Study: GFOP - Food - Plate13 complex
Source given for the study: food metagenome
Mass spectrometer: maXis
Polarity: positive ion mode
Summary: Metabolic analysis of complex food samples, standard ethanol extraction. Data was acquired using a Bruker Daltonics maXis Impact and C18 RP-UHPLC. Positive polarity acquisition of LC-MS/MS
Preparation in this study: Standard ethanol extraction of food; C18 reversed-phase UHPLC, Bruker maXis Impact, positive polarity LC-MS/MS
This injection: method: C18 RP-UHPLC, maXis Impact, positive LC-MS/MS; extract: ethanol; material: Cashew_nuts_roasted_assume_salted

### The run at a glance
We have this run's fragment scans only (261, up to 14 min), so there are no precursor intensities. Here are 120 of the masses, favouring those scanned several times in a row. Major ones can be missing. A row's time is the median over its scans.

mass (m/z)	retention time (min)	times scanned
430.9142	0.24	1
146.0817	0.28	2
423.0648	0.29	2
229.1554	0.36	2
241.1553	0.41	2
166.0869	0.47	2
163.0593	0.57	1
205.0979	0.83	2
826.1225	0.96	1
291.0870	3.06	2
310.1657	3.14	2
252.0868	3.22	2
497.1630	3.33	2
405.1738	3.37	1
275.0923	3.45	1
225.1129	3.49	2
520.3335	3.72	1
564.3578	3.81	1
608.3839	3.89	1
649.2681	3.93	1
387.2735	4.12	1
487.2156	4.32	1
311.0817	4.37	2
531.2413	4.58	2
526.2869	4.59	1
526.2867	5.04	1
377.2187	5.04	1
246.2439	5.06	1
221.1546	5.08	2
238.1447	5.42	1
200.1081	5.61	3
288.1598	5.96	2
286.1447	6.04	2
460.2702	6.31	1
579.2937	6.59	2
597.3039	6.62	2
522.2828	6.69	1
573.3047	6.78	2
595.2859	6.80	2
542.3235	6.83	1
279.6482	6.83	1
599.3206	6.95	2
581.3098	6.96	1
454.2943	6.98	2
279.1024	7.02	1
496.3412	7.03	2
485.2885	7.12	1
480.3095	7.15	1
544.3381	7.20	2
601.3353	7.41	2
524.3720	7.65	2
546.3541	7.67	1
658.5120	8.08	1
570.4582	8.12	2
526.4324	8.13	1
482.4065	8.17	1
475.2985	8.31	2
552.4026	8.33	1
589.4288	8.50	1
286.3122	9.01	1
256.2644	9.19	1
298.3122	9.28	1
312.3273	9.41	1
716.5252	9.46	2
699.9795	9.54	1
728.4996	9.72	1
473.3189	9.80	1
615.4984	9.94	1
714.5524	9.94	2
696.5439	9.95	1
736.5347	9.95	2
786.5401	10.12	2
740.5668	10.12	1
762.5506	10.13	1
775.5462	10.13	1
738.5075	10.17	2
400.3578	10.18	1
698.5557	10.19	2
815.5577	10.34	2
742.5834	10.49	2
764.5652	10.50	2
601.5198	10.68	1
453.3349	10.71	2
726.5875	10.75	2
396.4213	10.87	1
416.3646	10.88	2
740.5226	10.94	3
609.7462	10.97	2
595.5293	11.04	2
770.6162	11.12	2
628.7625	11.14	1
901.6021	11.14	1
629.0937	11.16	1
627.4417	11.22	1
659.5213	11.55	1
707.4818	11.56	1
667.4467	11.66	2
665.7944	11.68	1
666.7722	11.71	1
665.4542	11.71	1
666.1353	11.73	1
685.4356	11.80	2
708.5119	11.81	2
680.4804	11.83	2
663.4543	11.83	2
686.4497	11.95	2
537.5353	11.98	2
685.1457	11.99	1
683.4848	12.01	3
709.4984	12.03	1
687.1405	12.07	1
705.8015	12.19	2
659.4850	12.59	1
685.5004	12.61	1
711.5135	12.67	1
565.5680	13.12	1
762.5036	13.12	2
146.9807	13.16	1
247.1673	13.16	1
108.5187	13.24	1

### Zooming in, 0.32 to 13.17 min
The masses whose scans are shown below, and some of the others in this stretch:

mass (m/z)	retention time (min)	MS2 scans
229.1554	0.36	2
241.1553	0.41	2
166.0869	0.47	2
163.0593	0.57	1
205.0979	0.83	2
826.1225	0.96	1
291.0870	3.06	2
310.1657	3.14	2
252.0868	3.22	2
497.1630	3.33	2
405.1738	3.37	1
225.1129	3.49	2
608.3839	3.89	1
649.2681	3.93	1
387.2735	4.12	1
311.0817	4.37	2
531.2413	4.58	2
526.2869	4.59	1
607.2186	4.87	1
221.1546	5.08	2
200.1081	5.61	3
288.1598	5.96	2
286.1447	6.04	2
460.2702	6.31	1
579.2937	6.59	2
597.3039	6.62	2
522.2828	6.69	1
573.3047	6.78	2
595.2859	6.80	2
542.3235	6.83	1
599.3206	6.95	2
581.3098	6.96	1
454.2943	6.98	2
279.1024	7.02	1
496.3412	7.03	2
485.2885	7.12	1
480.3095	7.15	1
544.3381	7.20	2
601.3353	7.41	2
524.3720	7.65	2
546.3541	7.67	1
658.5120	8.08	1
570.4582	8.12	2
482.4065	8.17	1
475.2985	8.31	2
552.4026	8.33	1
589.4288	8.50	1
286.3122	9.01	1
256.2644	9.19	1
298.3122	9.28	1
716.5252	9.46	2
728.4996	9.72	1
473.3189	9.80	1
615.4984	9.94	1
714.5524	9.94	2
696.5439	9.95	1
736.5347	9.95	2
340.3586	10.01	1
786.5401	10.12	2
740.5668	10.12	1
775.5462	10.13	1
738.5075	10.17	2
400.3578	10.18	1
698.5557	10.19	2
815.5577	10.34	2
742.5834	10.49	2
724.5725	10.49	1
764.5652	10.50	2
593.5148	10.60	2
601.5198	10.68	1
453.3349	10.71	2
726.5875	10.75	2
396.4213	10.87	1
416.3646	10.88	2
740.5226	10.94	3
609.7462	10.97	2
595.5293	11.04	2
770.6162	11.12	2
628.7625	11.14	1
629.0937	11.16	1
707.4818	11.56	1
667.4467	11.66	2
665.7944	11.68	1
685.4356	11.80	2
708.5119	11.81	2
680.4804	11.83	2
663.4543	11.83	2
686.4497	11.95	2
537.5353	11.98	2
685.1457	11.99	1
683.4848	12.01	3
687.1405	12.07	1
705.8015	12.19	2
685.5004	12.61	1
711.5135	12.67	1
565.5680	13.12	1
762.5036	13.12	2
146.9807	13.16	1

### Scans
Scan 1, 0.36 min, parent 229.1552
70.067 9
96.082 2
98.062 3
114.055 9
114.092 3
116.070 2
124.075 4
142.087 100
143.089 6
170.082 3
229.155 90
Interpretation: Tentatively Tmap, CC(C(=O)N1CCCC1C(=O)[O-])[N+](C)(C)C (C11H21N2O3, [M]+). Estimated probability 0.69.
Structure candidates, most likely first:
0.69 Tmap, CC(C(=O)N1CCCC1C(=O)[O-])[N+](C)(C)C as [M]+
0.03 C[N+](C)(C)CCC(=O)N1CCCC1C(=O)O as [M]+ (in silico)
0.28 not listed
Peak formulas, by exact mass:
m/z 229.155 C11H21N2O3+ precursor
m/z 142.087 C7H12NO2+ (C4H9NO lost)
m/z 114.055 C5H8NO2+ (C6H13NO lost)

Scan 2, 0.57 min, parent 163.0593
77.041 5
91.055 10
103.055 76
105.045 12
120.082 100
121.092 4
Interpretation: Small ions: 103.055 C8H7+, 91.055 C7H7+. No formula scored well. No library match.

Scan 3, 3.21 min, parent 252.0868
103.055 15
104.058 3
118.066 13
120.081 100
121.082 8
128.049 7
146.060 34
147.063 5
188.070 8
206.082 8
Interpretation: Tentatively n-carboxyacetyl-d-phenylalanine, O=C(O)CC(=O)NC(Cc1ccccc1)C(=O)O (C12H13NO5, [M+H]+). Estimated probability 0.52.
Structure candidates for C12H13NO5 [M+H]+, most likely first:
0.52 n-carboxyacetyl-d-phenylalanine, O=C(O)CC(=O)NC(Cc1ccccc1)C(=O)O
0.48 not listed
Peak formulas, by exact mass:
m/z 206.082 C11H12NO3+ (CH2O2 lost)
m/z 146.060 C9H8NO+ (C3H6O4 lost)
m/z 128.049 C9H6N+ (C3H8O5 lost)
m/z 120.081 C8H10N+ (C4H4O5 lost)
m/z 118.066 C8H8N+ (C4H6O5 lost)
m/z 103.055 C8H7+ (C4H7NO5 lost)

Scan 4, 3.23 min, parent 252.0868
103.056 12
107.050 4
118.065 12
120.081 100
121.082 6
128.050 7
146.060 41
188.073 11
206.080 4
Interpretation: Tentatively n-carboxyacetyl-d-phenylalanine, O=C(O)CC(=O)NC(Cc1ccccc1)C(=O)O (C12H13NO5, [M+H]+). Estimated probability 0.52.
Structure candidates for C12H13NO5 [M+H]+, most likely first:
0.52 n-carboxyacetyl-d-phenylalanine, O=C(O)CC(=O)NC(Cc1ccccc1)C(=O)O
0.48 not listed
Peak formulas, by exact mass:
m/z 188.073 C11H10NO2+ (CH2O2 + H2O lost)
m/z 146.060 C9H8NO+ (C3H6O4 lost)
m/z 128.050 C9H6N+ (C3H8O5 lost)
m/z 120.081 C8H10N+ (C4H4O5 lost)
m/z 118.065 C8H8N+ (C4H6O5 lost)

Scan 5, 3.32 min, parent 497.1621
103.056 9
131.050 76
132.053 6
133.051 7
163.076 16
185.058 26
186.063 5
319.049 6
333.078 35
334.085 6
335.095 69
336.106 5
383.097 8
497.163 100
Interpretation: Likely formula C21H30O12 ([M+Na]+, ion C21H30NaO12+). Estimated probability 0.98. Class: Fatty Acyls.
Structure candidates for C21H30O12 [M+Na]+, most likely first:
0.14 COc1cc(C=CCOC2OC(COC3OCC(O)(CO)C3O)C(O)C(O)C2O)ccc1O
0.86 not listed
Peak formulas, by exact mass:
m/z 497.163 C21H30NaO12+ precursor
m/z 335.095 C11H20NaO10+ (C10H10O2 lost)
m/z 185.058 C10H10NaO2+
m/z 163.076 C10H11O2+
m/z 131.050 C9H7O+
m/z 103.056 C8H7+

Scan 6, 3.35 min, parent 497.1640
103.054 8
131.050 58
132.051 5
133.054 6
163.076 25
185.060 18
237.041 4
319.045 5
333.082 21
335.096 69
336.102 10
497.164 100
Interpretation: Likely formula C21H30O12 ([M+Na]+, ion C21H30NaO12+). Estimated probability 0.99. Class: Fatty Acyls.
Structure candidates for C21H30O12 [M+Na]+, most likely first:
0.14 COc1cc(C=CCOC2OC(COC3OCC(O)(CO)C3O)C(O)C(O)C2O)ccc1O
0.86 not listed
Peak formulas, by exact mass:
m/z 497.164 C21H30NaO12+ precursor
m/z 335.096 C11H20NaO10+ (C10H10O2 lost)
m/z 319.045 C13H12NaO8+ (C8H18O4 lost)
m/z 237.041 C11H9O6+
m/z 185.060 C12H9O2+
m/z 163.076 C10H11O2+
m/z 131.050 C9H7O+
m/z 103.054 C8H7+

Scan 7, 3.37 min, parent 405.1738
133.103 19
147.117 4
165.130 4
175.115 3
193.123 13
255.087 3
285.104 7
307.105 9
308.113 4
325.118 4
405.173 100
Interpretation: Candidate ion formulas, none certain: C20H26FN4O2S+, score 0.77. Top candidate: [M+H]+ of C20H25FN4O2S. If C20H26FN4O2S+: fragments: 325.118 C19H18FN2S+, 307.105 C14H16FN4OS+, 285.104 C16H14FN2O2+, 193.123 C12H17O2+, 165.130 C8H18FO2+, 147.117 C11H15+, 133.103 C7H14FO+. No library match.

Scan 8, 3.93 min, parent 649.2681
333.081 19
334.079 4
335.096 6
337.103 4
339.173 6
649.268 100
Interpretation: Candidate ion formulas, none certain: C27H46NaO16+, score 0.10. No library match.

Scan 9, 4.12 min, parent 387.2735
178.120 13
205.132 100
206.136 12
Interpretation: Ion formula C20H36N4NaO2+; adduct and structure open. Estimated probability 0.98.
Peak formulas, by exact mass:
m/z 205.132 C10H18N2NaO+ (C10H18N2O lost)
m/z 178.120 C9H17NNaO+

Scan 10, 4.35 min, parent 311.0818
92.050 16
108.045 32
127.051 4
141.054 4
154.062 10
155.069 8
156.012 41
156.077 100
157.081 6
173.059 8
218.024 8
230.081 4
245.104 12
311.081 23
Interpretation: Likely Sulfadimethoxine, COc1cc(NS(=O)(=O)c2ccc(N)cc2)nc(OC)n1 (C12H14N4O4S, [M+H]+). Estimated probability 0.79.
Structure candidates for C12H14N4O4S [M+H]+, most likely first:
0.79 Sulfadimethoxine, COc1cc(NS(=O)(=O)c2ccc(N)cc2)nc(OC)n1
0.09 sulphamoprine, COc1cc(OC)nc(NS(=O)(=O)c2ccc(N)cc2)n1
0.05 Sulfadoxine, COc1ncnc(NS(=O)(=O)c2ccc(N)cc2)c1OC
0.07 not listed
Peak formulas, by exact mass:
m/z 311.081 C12H15N4O4S+ precursor
m/z 245.104 C12H13N4O2+ (H2O2S lost)
m/z 218.024 C6H8N3O4S+ (C6H7N lost)
m/z 156.077 C6H10N3O2+ (C6H5NO2S lost)
m/z 156.012 C6H6NO2S+ (C6H9N3O2 lost)
m/z 154.062 C6H8N3O2+ (C6H7NO2S lost)
m/z 108.045 C6H6NO+
m/z 92.050 C6H6N+

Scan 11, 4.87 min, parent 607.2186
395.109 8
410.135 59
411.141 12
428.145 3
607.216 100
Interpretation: Likely formula C31H36O11 ([M+Na]+, ion C31H36NaO11+). Estimated probability 0.96. Class: Furanoid lignans.
Structure candidates for C31H36O11 [M+Na]+, most likely first:
0.25 buddlenol B, COc1cc(C(O)C(CO)Oc2c(OC)cc(C3Oc4c(OC)cc(C=CCO)cc4C3CO)cc2OC)ccc1O
0.23 Hedyotol C, COc1cc(C(O)C(CO)Oc2c(OC)cc(C3OCC4C(c5ccc(O)c(OC)c5)OCC34)cc2OC)ccc1O
0.52 not listed
Peak formulas, by exact mass:
m/z 607.216 C31H36NaO11+ precursor
m/z 410.135 C21H23NaO7+•

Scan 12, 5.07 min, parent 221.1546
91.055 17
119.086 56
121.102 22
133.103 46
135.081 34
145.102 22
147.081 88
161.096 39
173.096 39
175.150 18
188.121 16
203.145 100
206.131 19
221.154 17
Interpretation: Likely formula C14H20O2 ([M+H]+, ion C14H21O2+). Estimated probability 0.82.
Structure candidates for C14H20O2 [M+H]+, most likely first:
0.20 CC=C1CC2(C)C(=C(C)C1=O)CCCC2O
0.06 2,2,5,7,8-pentamethyl-4,8a-dihydro-3H-chromen-6-one, CC1=C(C)C2OC(C)(C)CCC2=C(C)C1=O
0.74 not listed
Peak formulas, by exact mass:
m/z 221.154 C14H21O2+ precursor
m/z 206.131 C13H18O2+•
m/z 203.145 C14H19O+ (H2O lost)
m/z 188.121 C13H16O+•
m/z 175.150 C13H19+ (CH2O2 lost)
m/z 173.096 C12H13O+
m/z 161.096 C11H13O+ (C3H8O lost)
m/z 147.081 C10H11O+ (C4H10O lost)
m/z 145.102 C11H13+ (C3H8O2 lost)
m/z 135.081 C9H11O+ (C5H10O lost)
m/z 121.102 C9H13+ (C5H8O2 lost)
m/z 119.086 C9H11+ (C5H10O2 lost)
m/z 91.055 C7H7+ (C7H14O2 lost)

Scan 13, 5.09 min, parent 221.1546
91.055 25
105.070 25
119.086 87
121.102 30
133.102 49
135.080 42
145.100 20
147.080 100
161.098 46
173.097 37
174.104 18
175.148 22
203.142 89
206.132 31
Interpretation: Likely formula C14H20O2 ([M+H]+, ion C14H21O2+). Estimated probability 0.82.
Structure candidates for C14H20O2 [M+H]+, most likely first:
0.10 CC=C1CC2(C)C(=C(C)C1=O)CCCC2O
0.90 not listed
Peak formulas, by exact mass:
m/z 206.132 C13H18O2+•
m/z 173.097 C12H13O+
m/z 147.080 C10H11O+ (C4H10O lost)
m/z 133.102 C10H13+ (C4H8O2 lost)
m/z 121.102 C9H13+ (C5H8O2 lost)
m/z 119.086 C9H11+ (C5H10O2 lost)
m/z 105.070 C8H9+ (C6H12O2 lost)
m/z 91.055 C7H7+ (C7H14O2 lost)

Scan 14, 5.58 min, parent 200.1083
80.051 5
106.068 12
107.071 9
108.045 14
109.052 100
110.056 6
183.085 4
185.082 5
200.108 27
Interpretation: Likely formula C13H13NO ([M+H]+, ion C13H14NO+). Estimated probability 0.86. Class: Benzene and substituted derivatives. This scan alone may not settle the call.
Peak formulas, by exact mass:
m/z 200.108 C13H14NO+ precursor
m/z 109.052 C6H7NO+•
m/z 108.045 C6H6NO+ (C7H8 lost)

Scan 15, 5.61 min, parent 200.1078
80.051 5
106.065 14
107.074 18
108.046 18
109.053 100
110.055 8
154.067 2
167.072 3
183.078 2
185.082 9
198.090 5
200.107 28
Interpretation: [M+H]+ of C13H13NO; a weak lead is 3-(4-methylanilino)phenol, Cc1ccc(Nc2cccc(O)c2)cc1 or something close to it. Estimated probability 0.50. Class: Benzene and substituted derivatives.
Peak formulas, by exact mass:
m/z 200.107 C13H14NO+ precursor
m/z 109.053 C6H7NO+•
m/z 107.074 C7H9N+•
m/z 106.065 C7H8N+ (C6H6O lost)
m/z 80.051 C5H6N+ (C8H8O lost)

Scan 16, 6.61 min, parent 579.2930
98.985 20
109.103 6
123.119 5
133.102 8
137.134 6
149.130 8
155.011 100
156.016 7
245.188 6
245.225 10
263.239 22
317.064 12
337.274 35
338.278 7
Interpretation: Tentative composition C27H48O11P+. Estimated probability 0.81. Class: Glycerophospholipids.
Peak formulas, by exact mass:
m/z 337.274 C21H37O3+
m/z 317.064 C9H18O10P+
m/z 263.239 C18H31O+
m/z 155.011 C3H8O5P+
m/z 137.134 C10H17+
m/z 133.102 C10H13+
m/z 109.103 C8H13+
m/z 98.985 H4O4P+

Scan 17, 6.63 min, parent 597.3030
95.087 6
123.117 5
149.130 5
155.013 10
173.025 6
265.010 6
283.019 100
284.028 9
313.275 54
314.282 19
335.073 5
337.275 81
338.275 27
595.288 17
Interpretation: Ion formula C27H50O12P+; adduct and structure open. Estimated probability 0.97. Class: Glycerophospholipids.
Peak formulas, by exact mass:
m/z 337.275 C21H37O3+
m/z 335.073 C9H20O11P+
m/z 313.275 C19H37O3+
m/z 123.117 C9H15+
m/z 95.087 C7H11+

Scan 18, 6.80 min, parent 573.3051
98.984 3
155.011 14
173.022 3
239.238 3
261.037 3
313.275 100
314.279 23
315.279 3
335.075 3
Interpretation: Likely the lipid LPI 16:0 (C25H49O12P, [M+H]+). Estimated probability 0.90.
Peak formulas, by exact mass:
m/z 313.275 C19H37O3+
m/z 155.011 C3H8O5P+

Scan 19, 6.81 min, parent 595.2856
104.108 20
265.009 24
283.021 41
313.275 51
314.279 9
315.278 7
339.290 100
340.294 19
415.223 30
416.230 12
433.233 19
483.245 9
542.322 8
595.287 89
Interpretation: Elutes with scan 18, and together they fit one molecule, C25H49O12P, as [M+H]+ there and [M+Na]+ here. A weak lead: LPI 16:0, C25H49O12P, [M+Na]+. Estimated probability 0.58.
Peak formulas, by exact mass:
m/z 595.287 C25H49NaO12P+ precursor
m/z 433.233 C19H39NaO7P+ (C6H10O5 lost)
m/z 415.223 C19H37NaO6P+ (C6H12O6 lost)
m/z 313.275 C19H37O3+
m/z 283.021 C6H13NaO9P+
m/z 265.009 C6H11NaO8P+

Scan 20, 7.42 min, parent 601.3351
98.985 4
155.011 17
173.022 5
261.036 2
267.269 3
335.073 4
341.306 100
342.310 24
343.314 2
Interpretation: Likely the lipid LPI 18:0 (C27H53O12P, [M+H]+). Estimated probability 0.78.
Peak formulas, by exact mass:
m/z 341.306 C21H41O3+
m/z 173.022 C3H10O6P+
m/z 155.011 C3H8O5P+

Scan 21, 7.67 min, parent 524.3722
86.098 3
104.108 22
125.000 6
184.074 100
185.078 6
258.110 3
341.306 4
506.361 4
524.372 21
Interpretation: LPC 18:0, C26H54NO7P, [M+H]+; lysophosphatidylcholine by its class-specific fragments.
Peak formulas, by exact mass:
m/z 524.372 C26H55NO7P+ precursor
m/z 506.361 C26H53NO6P+ (H2O lost)
m/z 184.074 C5H15NO4P+
m/z 125.000 C2H6O4P+
m/z 104.108 C5H14NO+

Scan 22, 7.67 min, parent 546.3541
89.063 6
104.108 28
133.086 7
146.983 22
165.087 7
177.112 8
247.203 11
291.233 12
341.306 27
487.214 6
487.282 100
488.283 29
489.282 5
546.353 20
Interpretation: Appears at about the same time as scan 21, and together they fit one molecule, C26H54NO7P, as [M+H]+ there and [M+Na]+ here. A weak lead: LPC 18:0, C26H54NO7P, [M+Na]+. Estimated probability 0.67.
Peak formulas, by exact mass:
m/z 546.353 C26H54NNaO7P+ precursor
m/z 487.282 C23H45NaO7P+ (C3H9N lost)
m/z 341.306 C21H41O3+
m/z 291.233 C19H31O2+
m/z 247.203 C15H28NaO+
m/z 146.983 C2H5NaO4P+
m/z 104.108 C5H14NO+

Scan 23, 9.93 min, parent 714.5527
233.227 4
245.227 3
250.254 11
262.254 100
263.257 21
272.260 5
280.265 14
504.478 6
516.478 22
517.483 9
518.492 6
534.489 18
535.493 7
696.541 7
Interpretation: A weak lead: HexCer 34:2;O3, C40H75NO9, [M+H]+. Estimated probability 0.53.
Peak formulas, by exact mass:
m/z 696.541 C40H74NO8+ (H2O lost)
m/z 534.489 C34H64NO3+ (C6H12O6 lost)
m/z 518.492 C34H64NO2+ (C6H12O7 lost)
m/z 516.478 C34H62NO2+ (C6H14O7 lost)
m/z 504.478 C33H62NO2+
m/z 280.265 C18H34NO+
m/z 272.260 C16H34NO2+
m/z 262.254 C18H32N+
m/z 250.254 C17H32N+

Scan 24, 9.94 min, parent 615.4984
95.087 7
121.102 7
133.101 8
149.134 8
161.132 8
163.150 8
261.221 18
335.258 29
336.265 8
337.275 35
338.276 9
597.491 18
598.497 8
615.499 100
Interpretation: Tentative composition C39H67O5+.
Peak formulas, by exact mass:
m/z 615.499 C39H67O5+ precursor
m/z 597.491 C39H65O4+ (H2O lost)
m/z 337.275 C21H37O3+
m/z 335.258 C21H35O3+
m/z 261.221 C18H29O+
m/z 163.150 C12H19+
m/z 149.134 C11H17+
m/z 133.101 C10H13+
m/z 121.102 C9H13+
m/z 95.087 C7H11+

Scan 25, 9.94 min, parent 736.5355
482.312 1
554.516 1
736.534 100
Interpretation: Appears at about the same time as scan 23, and the two masses fit one molecule, C40H75NO9, as [M+H]+ there and [M+Na]+ here. A weak lead: HexCer 34:2;O3, C40H75NO9, [M+Na]+. This ion alone may not settle the call. Estimated probability 0.92.
Peak formulas, by exact mass:
m/z 736.534 C40H75NNaO9+ precursor
m/z 554.516 C34H68NO4+ (C6H7NaO5 lost)

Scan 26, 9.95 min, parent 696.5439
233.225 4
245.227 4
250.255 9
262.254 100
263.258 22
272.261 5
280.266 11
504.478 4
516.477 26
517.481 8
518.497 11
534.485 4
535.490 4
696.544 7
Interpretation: Elutes with scan 23, and the two masses fit one molecule, C40H75NO9, as [M+H]+ there and [M+H-H2O]+ here. So this ion is probably C40H74NO8+.
Peak formulas, by exact mass:
m/z 696.544 C40H74NO8+ precursor
m/z 535.490 C38H63O+
m/z 518.497 C34H64NO2+ (C6H10O6 lost)
m/z 504.478 C33H62NO2+ (C7H12O6 lost)
m/z 280.266 C18H34NO+
m/z 272.261 C16H34NO2+
m/z 262.254 C18H32N+
m/z 250.255 C17H32N+
m/z 245.227 C18H29+

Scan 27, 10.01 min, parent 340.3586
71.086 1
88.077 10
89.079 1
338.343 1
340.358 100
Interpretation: Likely formula C22H45NO ([M+H]+, ion C22H46NO+). Estimated probability 0.98.
Structure candidates for C22H45NO [M+H]+, most likely first:
0.14 4-octadecylmorpholine, CCCCCCCCCCCCCCCCCCN1CCOCC1
0.86 not listed
Peak formulas, by exact mass:
m/z 340.358 C22H46NO+ precursor
m/z 88.077 C4H10NO+
m/z 71.086 C5H11+

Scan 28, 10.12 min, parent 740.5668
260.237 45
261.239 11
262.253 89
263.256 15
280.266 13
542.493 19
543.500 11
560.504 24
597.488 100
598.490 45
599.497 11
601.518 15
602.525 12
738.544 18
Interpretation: Likely formula C42H77NO9 ([M+H]+, ion C42H78NO9+). Estimated probability 0.98. Class: Sphingolipids.
Peak formulas, by exact mass:
m/z 601.518 C39H69O4+ (C3H9NO5 lost)
m/z 597.488 C39H65O4+
m/z 543.500 C33H67O5+ (C9H11NO4 lost)
m/z 280.266 C18H34NO+
m/z 262.253 C18H32N+
m/z 260.237 C18H30N+

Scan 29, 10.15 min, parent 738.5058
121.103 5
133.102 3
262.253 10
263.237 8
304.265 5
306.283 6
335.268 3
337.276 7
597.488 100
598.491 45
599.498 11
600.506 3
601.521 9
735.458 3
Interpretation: Fragments are those of a phosphatidylethanolamine. Mass fits PE 36:5, C41H72NO8P, as [M+H]+. Only the total of carbons and double bonds is known.
Peak formulas, by exact mass:
m/z 601.521 C39H69O4+ (C2H4NO4P lost)
m/z 337.276 C21H37O3+
m/z 306.283 C20H36NO+
m/z 304.265 C20H34NO+
m/z 263.237 C18H31O+
m/z 262.253 C18H32N+

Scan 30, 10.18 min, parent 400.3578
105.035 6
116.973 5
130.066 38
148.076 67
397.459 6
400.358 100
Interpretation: Ion formula C27H46NO+; adduct and structure open. Estimated probability 0.92.
Structure candidates for C27H45NO [M+H]+, most likely first:
0.22 3-octadecylimino-1,2-dihydroinden-4-ol, CCCCCCCCCCCCCCCCCCN=C1CCc2cccc(O)c21
0.03 1-octadecyl-3,4-dihydroquinolin-2-one, CCCCCCCCCCCCCCCCCCN1C(=O)CCc2ccccc21
0.75 not listed
Peak formulas, by exact mass:
m/z 400.358 C27H46NO+ precursor
m/z 148.076 C9H10NO+
m/z 130.066 C9H8N+

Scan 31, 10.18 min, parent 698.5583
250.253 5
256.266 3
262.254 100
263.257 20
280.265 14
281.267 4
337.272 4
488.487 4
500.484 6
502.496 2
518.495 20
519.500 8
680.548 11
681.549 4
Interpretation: Likely formula C40H75NO8 ([M+H]+, ion C40H76NO8+). Estimated probability 0.99. Class: Sphingolipids.
Peak formulas, by exact mass:
m/z 680.548 C40H74NO7+ (H2O lost)
m/z 518.495 C34H64NO2+ (C6H12O6 lost)
m/z 500.484 C34H62NO+ (C6H14O7 lost)
m/z 280.265 C18H34NO+
m/z 262.254 C18H32N+
m/z 250.253 C17H32N+

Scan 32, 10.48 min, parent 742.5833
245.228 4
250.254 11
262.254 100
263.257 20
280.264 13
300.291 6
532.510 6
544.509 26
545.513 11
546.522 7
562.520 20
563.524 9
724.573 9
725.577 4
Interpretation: Likely formula C42H79NO9 ([M+H]+, ion C42H80NO9+). Estimated probability 1.00. Class: Sphingolipids.
Peak formulas, by exact mass:
m/z 724.573 C42H78NO8+ (H2O lost)
m/z 562.520 C36H68NO3+ (C6H12O6 lost)
m/z 532.510 C35H66NO2+
m/z 300.291 C18H38NO2+
m/z 280.264 C18H34NO+
m/z 262.254 C18H32N+
m/z 250.254 C17H32N+
m/z 245.228 C18H29+

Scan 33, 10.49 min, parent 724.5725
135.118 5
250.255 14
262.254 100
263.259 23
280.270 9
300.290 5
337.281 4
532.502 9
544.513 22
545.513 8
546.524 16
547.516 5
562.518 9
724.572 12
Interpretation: Appears at about the same time as scan 32, and together they fit one molecule, C42H79NO9, as [M+H]+ there and [M+H-H2O]+ here. Going by this scan only: A weak lead: HexCer 36:3;O2, C42H77NO8, [M+H]+. Estimated probability 0.62.
Peak formulas, by exact mass:
m/z 724.572 C42H78NO8+ precursor
m/z 546.524 C36H68NO2+ (C6H10O6 lost)
m/z 545.513 C40H65+
m/z 544.513 C36H66NO2+ (C6H12O6 lost)
m/z 300.290 C18H38NO2+
m/z 262.254 C18H32N+
m/z 250.255 C17H32N+
m/z 135.118 C10H15+

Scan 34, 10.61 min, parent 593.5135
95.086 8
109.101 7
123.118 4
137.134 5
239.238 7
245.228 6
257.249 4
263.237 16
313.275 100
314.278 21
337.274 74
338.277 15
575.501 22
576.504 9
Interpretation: Likely formula C37H68O5 ([M+H]+, ion C37H69O5+). Estimated probability 1.00. Class: Glycerolipids.
Peak formulas, by exact mass:
m/z 337.274 C21H37O3+
m/z 313.275 C19H37O3+
m/z 263.237 C18H31O+
m/z 245.228 C18H29+
m/z 239.238 C16H31O+
m/z 137.134 C10H17+
m/z 123.118 C9H15+
m/z 109.101 C8H13+
m/z 95.086 C7H11+

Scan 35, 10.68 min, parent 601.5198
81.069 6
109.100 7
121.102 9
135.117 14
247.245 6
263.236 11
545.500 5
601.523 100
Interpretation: Tentative composition C39H69O4+.
Peak formulas, by exact mass:
m/z 601.523 C39H69O4+ precursor
m/z 247.245 C18H31+
m/z 135.117 C10H15+
m/z 121.102 C9H13+
m/z 81.069 C6H9+

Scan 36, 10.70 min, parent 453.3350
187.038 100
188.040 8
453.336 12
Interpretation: Tentative composition C28H46NaO3+. This ion alone may not settle the call. Estimated probability 0.69.
Peak formulas, by exact mass:
m/z 453.336 C28H46NaO3+ precursor
m/z 187.038 C9H8NaO3+

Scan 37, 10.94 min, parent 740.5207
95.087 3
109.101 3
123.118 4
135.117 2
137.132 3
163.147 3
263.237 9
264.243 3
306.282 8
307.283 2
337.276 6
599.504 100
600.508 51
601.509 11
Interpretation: Lipid: PE 36:4 (C41H74NO8P, [M+H]+).
Peak formulas, by exact mass:
m/z 599.504 C39H67O4+ (C2H8NO4P lost)
m/z 337.276 C21H37O3+
m/z 306.282 C20H36NO+
m/z 263.237 C18H31O+
m/z 123.118 C9H15+

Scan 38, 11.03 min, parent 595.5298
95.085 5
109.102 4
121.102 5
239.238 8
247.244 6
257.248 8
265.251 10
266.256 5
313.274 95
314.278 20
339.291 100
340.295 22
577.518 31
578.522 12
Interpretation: Tentative composition C37H71O5+.
Peak formulas, by exact mass:
m/z 339.291 C21H39O3+
m/z 313.274 C19H37O3+
m/z 257.248 C16H33O2+
m/z 247.244 C18H31+
m/z 239.238 C16H31O+
m/z 121.102 C9H13+

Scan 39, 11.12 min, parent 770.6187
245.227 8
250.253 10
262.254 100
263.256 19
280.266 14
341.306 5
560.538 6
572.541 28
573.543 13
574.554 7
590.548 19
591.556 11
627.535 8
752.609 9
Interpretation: Lipid HexCer 38:2;O3 (C44H83NO9, [M+H]+); chains and positions are not fixed. Estimated probability 0.99.
Peak formulas, by exact mass:
m/z 752.609 C44H82NO8+ (H2O lost)
m/z 627.535 C41H71O4+
m/z 591.556 C42H71O+
m/z 590.548 C42H70O+•
m/z 341.306 C21H41O3+
m/z 280.266 C18H34NO+
m/z 262.254 C18H32N+
m/z 250.253 C17H32N+
m/z 245.227 C18H29+

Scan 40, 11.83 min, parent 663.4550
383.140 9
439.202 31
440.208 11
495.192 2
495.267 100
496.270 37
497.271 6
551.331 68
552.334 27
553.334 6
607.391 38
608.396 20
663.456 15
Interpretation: C42H63O4P, seen as [M+H]+. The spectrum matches Tris(2,4-di-tert-butylphenyl)phosphate, CC(C)(C)c1ccc(OP(=O)(Oc2ccc(C(C)(C)C)cc2C(C)(C)C)Oc2ccc(C(C)(C)C)cc2C(C)(C)C)c(C(C)(C)C)c1 (MSI level 2).
Peak formulas, by exact mass:
m/z 663.456 C42H64O4P+ precursor
m/z 607.391 C38H56O4P+ (C4H8 lost)
m/z 551.331 C34H48O4P+ (C8H16 lost)
m/z 495.267 C30H40O4P+ (C12H24 lost)
m/z 383.140 C22H24O4P+

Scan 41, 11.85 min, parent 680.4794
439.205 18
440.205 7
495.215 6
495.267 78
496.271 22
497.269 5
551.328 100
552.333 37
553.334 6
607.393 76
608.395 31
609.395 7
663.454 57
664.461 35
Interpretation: Comes out with scan 40, and together they fit one molecule, C42H63O4P, as [M+H]+ there and [M+NH4]+ here. Likely Tris(2,4-di-tert-butylphenyl)phosphate, CC(C)(C)c1ccc(OP(=O)(Oc2ccc(C(C)(C)C)cc2C(C)(C)C)Oc2ccc(C(C)(C)C)cc2C(C)(C)C)c(C(C)(C)C)c1 (C42H63O4P, [M+NH4]+). Estimated probability 0.75. Class: Organic phosphoric acids and derivatives.
Structure candidates for C42H63O4P [M+NH4]+, most likely first:
0.75 Tris(2,4-di-tert-butylphenyl)phosphate, CC(C)(C)c1ccc(OP(=O)(Oc2ccc(C(C)(C)C)cc2C(C)(C)C)Oc2ccc(C(C)(C)C)cc2C(C)(C)C)c(C(C)(C)C)c1
0.25 not listed
Peak formulas, by exact mass:
m/z 664.461 C42H65O4P+•
m/z 663.454 C42H64O4P+ (NH3 lost)
m/z 607.393 C38H56O4P+ (C4H11N lost)
m/z 551.328 C34H48O4P+ (C8H19N lost)
m/z 495.267 C30H40O4P+ (C12H27N lost)
m/z 439.205 C26H32O4P+

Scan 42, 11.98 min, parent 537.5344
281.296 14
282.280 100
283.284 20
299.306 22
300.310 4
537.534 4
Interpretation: [M+H]+ of C34H68N2O2; a weak lead is N-[2-(hexadecanoylamino)ethyl]hexadecanamide, CCCCCCCCCCCCCCCC(=O)NCCNC(=O)CCCCCCCCCCCCCCC or something close to it. Estimated probability 0.68. Class: Fatty Acyls.
Peak formulas, by exact mass:
m/z 537.534 C34H69N2O2+ precursor
m/z 299.306 C18H39N2O+
m/z 282.280 C18H36NO+
m/z 281.296 C18H37N2+

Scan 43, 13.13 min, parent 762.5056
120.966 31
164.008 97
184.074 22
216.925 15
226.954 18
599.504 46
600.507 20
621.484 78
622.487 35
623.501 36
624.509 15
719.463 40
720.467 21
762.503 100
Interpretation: Ion formula C41H74NNaO8P+; adduct and structure open. Estimated probability 0.95. Class: Glycerophospholipids.
Peak formulas, by exact mass:
m/z 762.503 C41H74NNaO8P+ precursor
m/z 719.463 C39H69NaO8P+ (C2H5N lost)
m/z 164.008 C2H8NNaO4P+

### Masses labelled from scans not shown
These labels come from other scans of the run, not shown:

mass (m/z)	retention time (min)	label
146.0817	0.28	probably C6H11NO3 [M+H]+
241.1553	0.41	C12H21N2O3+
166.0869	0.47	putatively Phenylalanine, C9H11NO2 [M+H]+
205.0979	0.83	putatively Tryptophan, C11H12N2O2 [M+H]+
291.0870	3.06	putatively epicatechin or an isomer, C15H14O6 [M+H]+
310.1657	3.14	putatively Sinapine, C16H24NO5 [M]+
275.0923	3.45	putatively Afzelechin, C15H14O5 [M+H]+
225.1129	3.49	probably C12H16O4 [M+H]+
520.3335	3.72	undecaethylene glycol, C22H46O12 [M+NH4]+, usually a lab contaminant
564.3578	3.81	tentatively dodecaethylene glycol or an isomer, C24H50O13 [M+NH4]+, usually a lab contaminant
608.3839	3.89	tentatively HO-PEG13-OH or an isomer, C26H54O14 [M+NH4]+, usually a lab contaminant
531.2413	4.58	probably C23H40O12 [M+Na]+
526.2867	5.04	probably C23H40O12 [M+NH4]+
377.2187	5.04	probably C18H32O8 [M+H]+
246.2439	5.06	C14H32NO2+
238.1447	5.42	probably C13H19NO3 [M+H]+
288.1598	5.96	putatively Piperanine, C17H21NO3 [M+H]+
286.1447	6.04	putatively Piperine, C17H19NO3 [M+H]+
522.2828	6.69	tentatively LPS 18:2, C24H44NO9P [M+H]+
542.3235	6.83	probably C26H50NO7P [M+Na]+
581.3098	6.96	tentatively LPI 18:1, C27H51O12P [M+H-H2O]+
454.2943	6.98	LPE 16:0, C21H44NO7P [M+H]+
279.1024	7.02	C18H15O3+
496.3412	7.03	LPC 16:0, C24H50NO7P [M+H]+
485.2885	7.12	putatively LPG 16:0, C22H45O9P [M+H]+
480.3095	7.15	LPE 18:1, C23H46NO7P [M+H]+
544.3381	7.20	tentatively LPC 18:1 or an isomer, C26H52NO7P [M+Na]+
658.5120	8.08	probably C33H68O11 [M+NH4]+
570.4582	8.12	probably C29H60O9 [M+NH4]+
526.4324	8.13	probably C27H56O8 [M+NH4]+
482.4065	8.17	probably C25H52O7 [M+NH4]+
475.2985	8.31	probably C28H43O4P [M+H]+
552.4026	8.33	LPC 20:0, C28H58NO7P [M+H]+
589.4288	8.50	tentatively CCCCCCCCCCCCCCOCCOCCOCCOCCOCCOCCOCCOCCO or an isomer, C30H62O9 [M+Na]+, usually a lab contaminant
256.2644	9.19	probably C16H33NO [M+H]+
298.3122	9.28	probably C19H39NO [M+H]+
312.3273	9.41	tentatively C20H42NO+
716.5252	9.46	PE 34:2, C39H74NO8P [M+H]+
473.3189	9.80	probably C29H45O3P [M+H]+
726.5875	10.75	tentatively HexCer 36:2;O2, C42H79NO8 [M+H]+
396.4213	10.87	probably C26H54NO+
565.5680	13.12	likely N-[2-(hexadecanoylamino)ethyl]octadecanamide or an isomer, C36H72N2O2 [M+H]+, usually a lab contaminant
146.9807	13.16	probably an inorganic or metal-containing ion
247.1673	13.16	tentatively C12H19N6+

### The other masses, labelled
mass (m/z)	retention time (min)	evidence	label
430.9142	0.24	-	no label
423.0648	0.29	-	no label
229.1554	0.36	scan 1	tentatively Tmap, C11H21N2O3 [M]+
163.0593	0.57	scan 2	no label
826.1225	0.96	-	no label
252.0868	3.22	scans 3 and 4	tentatively n-carboxyacetyl-d-phenylalanine, C12H13NO5 [M+H]+
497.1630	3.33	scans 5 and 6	probably C21H30O12 [M+Na]+
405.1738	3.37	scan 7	no label
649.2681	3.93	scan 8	no label
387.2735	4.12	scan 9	C20H36N4NaO2+
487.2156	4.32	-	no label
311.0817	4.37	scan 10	likely Sulfadimethoxine, C12H14N4O4S [M+H]+, often an added standard
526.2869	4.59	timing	probably [M+NH4]+ of the molecule that gives 531.2413 (C23H40O12)
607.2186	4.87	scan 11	probably C31H36O11 [M+Na]+
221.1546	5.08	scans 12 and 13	probably C14H20O2 [M+H]+
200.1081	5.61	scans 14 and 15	tentatively 3-(4-methylanilino)phenol or an isomer, C13H13NO [M+H]+
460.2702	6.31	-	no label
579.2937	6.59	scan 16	tentatively C27H48O11P+
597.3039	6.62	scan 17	C27H50O12P+
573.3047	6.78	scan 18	likely LPI 16:0, C25H49O12P [M+H]+
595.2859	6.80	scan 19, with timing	probably [M+Na]+ of the molecule that gives 573.3047 (likely LPI 16:0)
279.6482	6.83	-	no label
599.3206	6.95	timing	probably [M+H]+ of the molecule that gives 581.3098 (tentatively LPI 18:1)
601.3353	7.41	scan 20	likely LPI 18:0, C27H53O12P [M+H]+
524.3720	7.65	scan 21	LPC 18:0, C26H54NO7P [M+H]+
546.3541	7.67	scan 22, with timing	probably [M+Na]+ of the molecule that gives 524.3720 (LPC 18:0)
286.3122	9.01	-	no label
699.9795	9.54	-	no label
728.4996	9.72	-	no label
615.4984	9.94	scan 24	tentatively C39H67O5+
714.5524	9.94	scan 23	tentatively HexCer 34:2;O3, C40H75NO9 [M+H]+
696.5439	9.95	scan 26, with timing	probably [M+H-H2O]+ of the molecule that gives 714.5524 (tentatively HexCer 34:2;O3)
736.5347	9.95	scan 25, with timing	probably [M+Na]+ of the molecule that gives 714.5524 (tentatively HexCer 34:2;O3)
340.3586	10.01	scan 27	probably C22H45NO [M+H]+
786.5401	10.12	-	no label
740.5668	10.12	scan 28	probably C42H77NO9 [M+H]+
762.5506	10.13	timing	probably [M+Na]+ of the molecule that gives 740.5668 (C42H77NO9)
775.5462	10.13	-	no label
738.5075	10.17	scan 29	PE 36:5, C41H72NO8P [M+H]+
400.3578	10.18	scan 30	C27H46NO+
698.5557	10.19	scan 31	probably C40H75NO8 [M+H]+
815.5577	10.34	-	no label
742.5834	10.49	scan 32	probably C42H79NO9 [M+H]+
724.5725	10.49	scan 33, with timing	tentatively HexCer 36:3;O2, C42H77NO8 [M+H]+, though it may just be [M+H-H2O]+ of the molecule that gives 742.5834 (C42H79NO9)
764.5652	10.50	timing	probably [M+Na]+ of the molecule that gives 742.5834 (C42H79NO9)
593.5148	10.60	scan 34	probably C37H68O5 [M+H]+
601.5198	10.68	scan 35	tentatively C39H69O4+
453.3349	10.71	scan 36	tentatively C28H46NaO3+
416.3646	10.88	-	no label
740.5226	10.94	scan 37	PE 36:4, C41H74NO8P [M+H]+
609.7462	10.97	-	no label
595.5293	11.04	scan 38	tentatively C37H71O5+
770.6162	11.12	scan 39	HexCer 38:2;O3, C44H83NO9 [M+H]+
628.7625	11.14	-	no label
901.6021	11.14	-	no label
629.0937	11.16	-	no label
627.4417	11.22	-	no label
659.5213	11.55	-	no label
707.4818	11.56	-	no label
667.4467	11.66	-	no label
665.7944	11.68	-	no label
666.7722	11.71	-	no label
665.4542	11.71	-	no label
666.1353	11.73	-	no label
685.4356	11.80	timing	probably [M+Na]+ of the molecule that gives 663.4543 (putatively Tris(2,4-di-tert-butylphenyl)phosphate), usually a lab contaminant
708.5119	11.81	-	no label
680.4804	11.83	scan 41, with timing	probably [M+NH4]+ of the molecule that gives 663.4543 (putatively Tris(2,4-di-tert-butylphenyl)phosphate), usually a lab contaminant
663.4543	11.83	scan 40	putatively Tris(2,4-di-tert-butylphenyl)phosphate, C42H63O4P [M+H]+, usually a lab contaminant
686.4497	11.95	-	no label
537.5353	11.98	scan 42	tentatively N-[2-(hexadecanoylamino)ethyl]hexadecanamide or an isomer, C34H68N2O2 [M+H]+, usually a lab contaminant
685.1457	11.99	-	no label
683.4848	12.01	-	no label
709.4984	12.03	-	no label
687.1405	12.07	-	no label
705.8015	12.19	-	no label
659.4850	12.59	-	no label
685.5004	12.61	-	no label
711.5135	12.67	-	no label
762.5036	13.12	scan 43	C41H74NNaO8P+
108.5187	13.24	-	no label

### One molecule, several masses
- At 4.58 min, 2 masses probably come from one molecule, C23H40O12: 531.2413 [M+Na]+ and 526.2869 [M+NH4]+.
- At 6.78 min, 2 masses probably come from one molecule, likely LPI 16:0 (C25H49O12P): 573.3047 [M+H]+ and 595.2859 [M+Na]+.
- At 6.96 min, 2 masses probably come from one molecule, tentatively LPI 18:1 (C27H51O12P): 581.3098 [M+H-H2O]+ and 599.3206 [M+H]+.
- At 7.65 min, 2 masses probably come from one molecule, LPC 18:0 (C26H54NO7P): 524.3720 [M+H]+ and 546.3541 [M+Na]+.
- At 9.94 min, 3 masses probably come from one molecule, tentatively HexCer 34:2;O3 (C40H75NO9): 714.5524 [M+H]+, 736.5347 [M+Na]+ and 696.5439 [M+H-H2O]+.
- At 10.12 min, 2 masses probably come from one molecule, C42H77NO9: 740.5668 [M+H]+ and 762.5506 [M+Na]+.
- At 10.49 min, 2 masses probably come from one molecule, C42H79NO9: 742.5834 [M+H]+ and 764.5652 [M+Na]+.
- At 11.83 min, 3 masses probably come from one molecule, putatively Tris(2,4-di-tert-butylphenyl)phosphate (C42H63O4P), usually a lab contaminant: 663.4543 [M+H]+, 685.4356 [M+Na]+ and 680.4804 [M+NH4]+.